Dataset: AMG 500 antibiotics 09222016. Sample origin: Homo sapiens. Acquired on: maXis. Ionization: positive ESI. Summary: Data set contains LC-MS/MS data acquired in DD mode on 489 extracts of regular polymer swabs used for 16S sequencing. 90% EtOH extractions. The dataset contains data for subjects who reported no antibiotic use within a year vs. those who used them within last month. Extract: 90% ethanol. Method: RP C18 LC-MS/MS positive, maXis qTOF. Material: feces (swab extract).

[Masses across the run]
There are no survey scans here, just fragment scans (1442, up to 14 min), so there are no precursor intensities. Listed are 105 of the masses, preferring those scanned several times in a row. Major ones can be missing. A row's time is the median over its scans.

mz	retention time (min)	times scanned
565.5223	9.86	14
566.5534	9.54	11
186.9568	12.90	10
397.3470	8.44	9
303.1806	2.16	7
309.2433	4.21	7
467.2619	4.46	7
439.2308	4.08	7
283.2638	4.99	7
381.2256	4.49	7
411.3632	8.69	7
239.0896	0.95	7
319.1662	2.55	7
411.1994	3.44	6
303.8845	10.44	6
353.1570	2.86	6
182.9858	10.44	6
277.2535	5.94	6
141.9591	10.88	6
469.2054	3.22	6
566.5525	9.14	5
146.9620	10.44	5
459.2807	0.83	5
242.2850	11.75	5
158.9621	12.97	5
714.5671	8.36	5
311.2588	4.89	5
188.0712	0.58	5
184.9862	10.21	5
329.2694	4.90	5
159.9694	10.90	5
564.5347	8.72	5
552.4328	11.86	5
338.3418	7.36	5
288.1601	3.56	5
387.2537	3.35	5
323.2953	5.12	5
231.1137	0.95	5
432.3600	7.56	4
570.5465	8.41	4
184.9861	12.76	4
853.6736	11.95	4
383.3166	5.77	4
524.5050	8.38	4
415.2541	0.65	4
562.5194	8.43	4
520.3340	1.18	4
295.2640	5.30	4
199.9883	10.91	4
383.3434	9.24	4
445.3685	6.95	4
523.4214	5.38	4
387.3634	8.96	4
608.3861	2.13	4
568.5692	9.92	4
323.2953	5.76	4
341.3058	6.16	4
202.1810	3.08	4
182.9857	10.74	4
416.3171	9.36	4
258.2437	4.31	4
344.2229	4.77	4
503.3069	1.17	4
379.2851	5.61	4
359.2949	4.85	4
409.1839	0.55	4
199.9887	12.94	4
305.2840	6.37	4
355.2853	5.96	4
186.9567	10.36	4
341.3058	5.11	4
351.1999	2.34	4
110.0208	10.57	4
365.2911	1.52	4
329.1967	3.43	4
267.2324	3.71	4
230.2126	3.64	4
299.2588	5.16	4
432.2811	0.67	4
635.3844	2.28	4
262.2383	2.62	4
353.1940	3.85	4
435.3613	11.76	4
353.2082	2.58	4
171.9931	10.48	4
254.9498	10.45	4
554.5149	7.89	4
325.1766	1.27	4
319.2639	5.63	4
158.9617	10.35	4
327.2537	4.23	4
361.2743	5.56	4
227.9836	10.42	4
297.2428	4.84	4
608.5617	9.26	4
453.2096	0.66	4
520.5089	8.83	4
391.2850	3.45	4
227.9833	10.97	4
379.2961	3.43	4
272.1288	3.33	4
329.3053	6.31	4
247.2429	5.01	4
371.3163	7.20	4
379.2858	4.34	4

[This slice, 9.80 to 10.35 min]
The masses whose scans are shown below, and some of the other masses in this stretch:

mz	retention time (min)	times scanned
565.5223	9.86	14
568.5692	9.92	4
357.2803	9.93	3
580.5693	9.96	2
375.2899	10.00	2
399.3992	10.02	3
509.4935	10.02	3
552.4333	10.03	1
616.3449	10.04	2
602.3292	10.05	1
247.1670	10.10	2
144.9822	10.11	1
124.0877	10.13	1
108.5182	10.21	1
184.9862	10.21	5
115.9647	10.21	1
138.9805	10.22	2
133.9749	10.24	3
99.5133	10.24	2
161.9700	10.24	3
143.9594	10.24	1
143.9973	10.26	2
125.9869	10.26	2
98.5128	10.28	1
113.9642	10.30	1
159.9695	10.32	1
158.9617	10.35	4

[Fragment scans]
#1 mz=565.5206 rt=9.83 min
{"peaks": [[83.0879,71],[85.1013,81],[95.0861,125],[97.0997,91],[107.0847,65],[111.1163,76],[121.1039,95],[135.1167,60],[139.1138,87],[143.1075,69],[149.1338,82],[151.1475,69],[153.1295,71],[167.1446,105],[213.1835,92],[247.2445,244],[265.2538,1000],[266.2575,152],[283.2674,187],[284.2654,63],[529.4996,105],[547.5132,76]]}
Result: The ion is C36H69O4+. (p = 0.98). Likely class: Fatty Acyls. A better scan would help confirm this.
Annotated peaks: m/z 85.1013 C6H13+; m/z 95.0861 C7H11+; m/z 111.1163 C8H15+; m/z 135.1167 C10H15+; m/z 143.1075 C8H15O2+; m/z 149.1338 C11H17+; m/z 167.1446 C11H19O+; m/z 265.2538 C18H33O+; m/z 529.4996 C36H65O2+ loss of 2 H2O; m/z 547.5132 C36H67O3+ loss of H2O

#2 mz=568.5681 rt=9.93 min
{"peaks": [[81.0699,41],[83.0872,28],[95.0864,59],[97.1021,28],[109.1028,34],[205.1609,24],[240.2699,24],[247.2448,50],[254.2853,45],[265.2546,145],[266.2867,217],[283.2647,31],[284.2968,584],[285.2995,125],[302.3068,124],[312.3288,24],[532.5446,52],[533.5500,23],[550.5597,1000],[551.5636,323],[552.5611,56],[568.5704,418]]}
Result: C36H73NO3, [M+H]+: Cer 36:0;O2 or an isomer (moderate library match). Belongs to ceramide.
Annotated peaks: m/z 284.2968 C18H38NO+; m/z 302.3068 C18H40NO2+; m/z 532.5446 C36H70NO+ loss of 2 H2O; m/z 550.5597 C36H72NO2+ loss of H2O

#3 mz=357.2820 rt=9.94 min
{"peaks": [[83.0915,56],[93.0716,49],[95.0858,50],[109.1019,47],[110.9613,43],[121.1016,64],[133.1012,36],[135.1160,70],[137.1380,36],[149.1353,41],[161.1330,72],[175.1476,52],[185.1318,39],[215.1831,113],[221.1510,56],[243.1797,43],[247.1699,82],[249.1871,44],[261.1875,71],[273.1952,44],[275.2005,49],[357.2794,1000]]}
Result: Small ions: 133.1012 C10H13+, 121.1016 C9H13+, 109.1019 C8H13+, 95.0858 C7H11+. No formula scored well. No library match.

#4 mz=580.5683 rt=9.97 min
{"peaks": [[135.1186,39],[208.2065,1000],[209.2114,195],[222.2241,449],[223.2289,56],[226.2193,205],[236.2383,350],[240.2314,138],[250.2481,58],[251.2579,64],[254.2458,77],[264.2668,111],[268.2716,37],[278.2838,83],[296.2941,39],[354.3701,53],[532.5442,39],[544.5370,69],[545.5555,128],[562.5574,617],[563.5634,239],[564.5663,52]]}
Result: Probably Cer 37:1;O2, C37H73NO3, as [M+H]+. (p = 0.74).
Annotated peaks: m/z 208.2065 C14H26N+; m/z 236.2383 C16H30N+; m/z 240.2314 C15H30NO+; m/z 278.2838 C19H36N+; m/z 562.5574 C37H72NO2+ loss of H2O

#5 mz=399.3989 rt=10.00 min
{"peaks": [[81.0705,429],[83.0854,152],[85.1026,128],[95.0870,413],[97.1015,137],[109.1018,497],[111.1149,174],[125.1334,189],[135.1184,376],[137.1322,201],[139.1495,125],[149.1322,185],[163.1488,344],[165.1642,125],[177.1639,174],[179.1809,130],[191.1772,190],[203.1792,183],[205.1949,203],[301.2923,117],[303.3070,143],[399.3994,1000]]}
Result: The ion is C29H51+. (p = 0.92). Likely class: Steroids and steroid derivatives.
Annotated peaks: m/z 81.0705 C6H9+; m/z 83.0854 C6H11+; m/z 97.1015 C7H13+; m/z 109.1018 C8H13+; m/z 125.1334 C9H17+; m/z 137.1322 C10H17+; m/z 139.1495 C10H19+; m/z 149.1322 C11H17+; m/z 163.1488 C12H19+; m/z 165.1642 C12H21+; m/z 177.1639 C13H21+; m/z 179.1809 C13H23+; m/z 203.1792 C15H23+ loss of C14H28; m/z 205.1949 C15H25+ loss of C14H26; m/z 303.3070 C22H39+ loss of C7H12; m/z 399.3994 C29H51+ precursor

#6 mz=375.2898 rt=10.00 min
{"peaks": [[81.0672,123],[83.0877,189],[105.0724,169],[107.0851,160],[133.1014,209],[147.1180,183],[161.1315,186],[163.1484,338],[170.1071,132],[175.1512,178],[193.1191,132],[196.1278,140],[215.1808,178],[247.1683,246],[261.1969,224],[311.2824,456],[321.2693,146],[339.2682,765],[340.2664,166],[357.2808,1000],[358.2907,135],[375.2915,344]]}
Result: The ion is C24H39O3+. (p = 1.00). Likely class: Steroids and steroid derivatives.
Annotated peaks: m/z 107.0851 C8H11+; m/z 133.1014 C10H13+; m/z 147.1180 C11H15+; m/z 163.1484 C12H19+; m/z 215.1808 C16H23+ loss of C8H16O3; m/z 339.2682 C24H35O+ loss of 2 H2O; m/z 357.2808 C24H37O2+ loss of H2O; m/z 375.2915 C24H39O3+ precursor

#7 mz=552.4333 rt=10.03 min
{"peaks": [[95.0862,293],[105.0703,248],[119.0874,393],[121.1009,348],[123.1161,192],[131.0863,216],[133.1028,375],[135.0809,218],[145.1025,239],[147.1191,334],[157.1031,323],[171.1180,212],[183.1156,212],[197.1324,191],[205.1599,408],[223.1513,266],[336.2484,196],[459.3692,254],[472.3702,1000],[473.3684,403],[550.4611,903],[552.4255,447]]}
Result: Small ions: 171.1180 C13H15+, 145.1025 C11H13+, 131.0863 C10H11+, 121.1009 C9H13+, 105.0703 C8H9+, 95.0862 C7H11+. No formula scored well. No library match.

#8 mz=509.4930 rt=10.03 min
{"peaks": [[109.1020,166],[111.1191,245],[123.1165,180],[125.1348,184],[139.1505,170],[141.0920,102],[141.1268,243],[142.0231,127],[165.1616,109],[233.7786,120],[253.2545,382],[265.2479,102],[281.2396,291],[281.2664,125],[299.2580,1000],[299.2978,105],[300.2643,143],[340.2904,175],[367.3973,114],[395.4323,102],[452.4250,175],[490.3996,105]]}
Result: Ion formula probably C33H65O3+.

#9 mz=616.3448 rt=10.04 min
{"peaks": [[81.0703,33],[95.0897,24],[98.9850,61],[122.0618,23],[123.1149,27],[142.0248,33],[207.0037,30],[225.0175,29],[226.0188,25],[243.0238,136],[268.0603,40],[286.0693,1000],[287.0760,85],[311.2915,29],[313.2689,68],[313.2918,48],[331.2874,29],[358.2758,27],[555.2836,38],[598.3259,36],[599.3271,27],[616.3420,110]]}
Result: Likely formula C27H54NO12P ([M+H]+, ion C27H55NO12P+). (p = 0.75).
Annotated peaks: m/z 98.9850 H4O4P+; m/z 286.0693 C8H17NO8P+; m/z 287.0760 C12H15O8+; m/z 313.2918 C23H37+; m/z 616.3420 C27H55NO12P+ precursor

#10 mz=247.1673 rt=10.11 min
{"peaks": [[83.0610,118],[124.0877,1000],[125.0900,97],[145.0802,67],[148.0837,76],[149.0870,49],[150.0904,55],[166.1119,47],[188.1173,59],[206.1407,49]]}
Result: Ion formula probably C12H19N6+. (p = 0.74).
Annotated peaks: m/z 83.0610 C4H7N2+ loss of C8H12N4; m/z 124.0877 C6H10N3+ loss of C6H9N3; m/z 206.1407 C10H16N5+ loss of C2H3N

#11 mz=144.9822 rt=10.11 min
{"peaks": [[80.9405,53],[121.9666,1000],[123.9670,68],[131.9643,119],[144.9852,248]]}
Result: Likely inorganic or metal-containing ion. (p = 0.80)

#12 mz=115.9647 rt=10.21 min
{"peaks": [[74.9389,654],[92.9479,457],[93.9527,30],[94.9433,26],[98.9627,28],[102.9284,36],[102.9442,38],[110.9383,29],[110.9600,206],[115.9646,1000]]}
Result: Likely inorganic or metal-containing ion. (p = 0.80)

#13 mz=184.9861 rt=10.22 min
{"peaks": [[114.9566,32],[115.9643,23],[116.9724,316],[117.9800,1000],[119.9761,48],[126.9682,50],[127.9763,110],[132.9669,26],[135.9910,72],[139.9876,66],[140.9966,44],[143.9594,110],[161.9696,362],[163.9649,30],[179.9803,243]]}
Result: Likely inorganic or metal-containing ion. (p = 0.80)

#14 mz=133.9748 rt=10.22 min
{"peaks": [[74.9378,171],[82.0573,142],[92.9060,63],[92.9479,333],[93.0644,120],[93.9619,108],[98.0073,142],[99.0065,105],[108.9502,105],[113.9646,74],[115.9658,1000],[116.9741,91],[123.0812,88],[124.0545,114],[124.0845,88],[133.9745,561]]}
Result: Likely inorganic or metal-containing ion. A better scan would help confirm this. (p = 0.78)

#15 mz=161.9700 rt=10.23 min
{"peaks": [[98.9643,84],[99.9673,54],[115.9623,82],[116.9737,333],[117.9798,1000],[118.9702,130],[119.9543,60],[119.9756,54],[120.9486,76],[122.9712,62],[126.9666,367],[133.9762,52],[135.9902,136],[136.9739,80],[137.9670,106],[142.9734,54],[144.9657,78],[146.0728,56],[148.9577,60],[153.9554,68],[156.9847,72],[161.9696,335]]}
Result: Likely inorganic or metal-containing ion. (p = 0.80)

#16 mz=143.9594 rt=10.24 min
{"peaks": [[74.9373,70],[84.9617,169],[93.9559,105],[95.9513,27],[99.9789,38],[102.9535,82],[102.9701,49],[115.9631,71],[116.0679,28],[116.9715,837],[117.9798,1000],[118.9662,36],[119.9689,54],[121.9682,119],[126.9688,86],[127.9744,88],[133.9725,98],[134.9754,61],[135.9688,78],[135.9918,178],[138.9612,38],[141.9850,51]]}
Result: Likely inorganic or metal-containing ion. (p = 0.80)

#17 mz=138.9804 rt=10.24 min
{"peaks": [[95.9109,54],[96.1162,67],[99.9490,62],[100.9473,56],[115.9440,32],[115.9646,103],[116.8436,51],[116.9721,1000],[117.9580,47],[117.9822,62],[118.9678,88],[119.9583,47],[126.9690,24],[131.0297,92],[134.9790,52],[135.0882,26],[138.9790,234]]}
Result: Likely inorganic or metal-containing ion. (p = 0.80)

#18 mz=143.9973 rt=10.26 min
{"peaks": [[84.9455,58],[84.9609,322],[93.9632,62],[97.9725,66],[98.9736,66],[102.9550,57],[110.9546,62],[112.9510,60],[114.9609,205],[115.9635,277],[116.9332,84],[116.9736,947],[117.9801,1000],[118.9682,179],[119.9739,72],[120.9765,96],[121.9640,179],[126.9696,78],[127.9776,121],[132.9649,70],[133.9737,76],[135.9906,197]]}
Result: Likely inorganic or metal-containing ion. (p = 0.80)

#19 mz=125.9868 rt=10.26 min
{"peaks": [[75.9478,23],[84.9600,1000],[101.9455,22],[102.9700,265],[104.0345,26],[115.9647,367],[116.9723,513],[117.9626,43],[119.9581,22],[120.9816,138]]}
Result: Likely inorganic or metal-containing ion. (p = 0.80)

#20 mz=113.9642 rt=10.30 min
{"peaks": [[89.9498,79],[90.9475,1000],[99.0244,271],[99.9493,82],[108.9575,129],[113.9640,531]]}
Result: Likely inorganic or metal-containing ion. (p = 0.65)

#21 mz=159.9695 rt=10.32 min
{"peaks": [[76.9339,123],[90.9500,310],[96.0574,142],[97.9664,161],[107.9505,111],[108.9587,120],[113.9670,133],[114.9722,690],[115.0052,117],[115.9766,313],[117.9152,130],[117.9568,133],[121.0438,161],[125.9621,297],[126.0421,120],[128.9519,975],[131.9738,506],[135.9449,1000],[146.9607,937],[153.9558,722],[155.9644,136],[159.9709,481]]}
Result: Likely inorganic or metal-containing ion. (p = 0.80)

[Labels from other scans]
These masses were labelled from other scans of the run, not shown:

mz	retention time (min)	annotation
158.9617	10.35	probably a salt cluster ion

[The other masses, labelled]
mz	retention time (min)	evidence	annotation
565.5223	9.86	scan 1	probably C36H69O4+
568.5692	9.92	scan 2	tentatively Cer 36:0;O2 or an isomer, C36H73NO3 [M+H]+
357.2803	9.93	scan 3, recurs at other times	no label (perhaps background, or a peak's tail)
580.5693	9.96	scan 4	likely Cer 37:1;O2, C37H73NO3 [M+H]+
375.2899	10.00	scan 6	C24H39O3+
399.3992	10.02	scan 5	C29H51+
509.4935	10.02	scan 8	tentatively C33H65O3+
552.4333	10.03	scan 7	no label
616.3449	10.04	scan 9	probably C27H54NO12P [M+H]+
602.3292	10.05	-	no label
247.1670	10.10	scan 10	tentatively C12H19N6+
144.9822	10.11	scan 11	probably an inorganic or metal-containing ion
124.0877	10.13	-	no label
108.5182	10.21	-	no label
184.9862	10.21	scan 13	probably an inorganic or metal-containing ion
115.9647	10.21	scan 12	probably an inorganic or metal-containing ion
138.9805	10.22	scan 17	probably an inorganic or metal-containing ion
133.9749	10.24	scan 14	probably an inorganic or metal-containing ion
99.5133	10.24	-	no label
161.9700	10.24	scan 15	probably an inorganic or metal-containing ion
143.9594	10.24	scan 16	probably an inorganic or metal-containing ion
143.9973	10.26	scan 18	probably an inorganic or metal-containing ion
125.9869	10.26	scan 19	probably an inorganic or metal-containing ion
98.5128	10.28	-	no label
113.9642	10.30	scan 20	probably an inorganic or metal-containing ion
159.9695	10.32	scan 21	probably an inorganic or metal-containing ion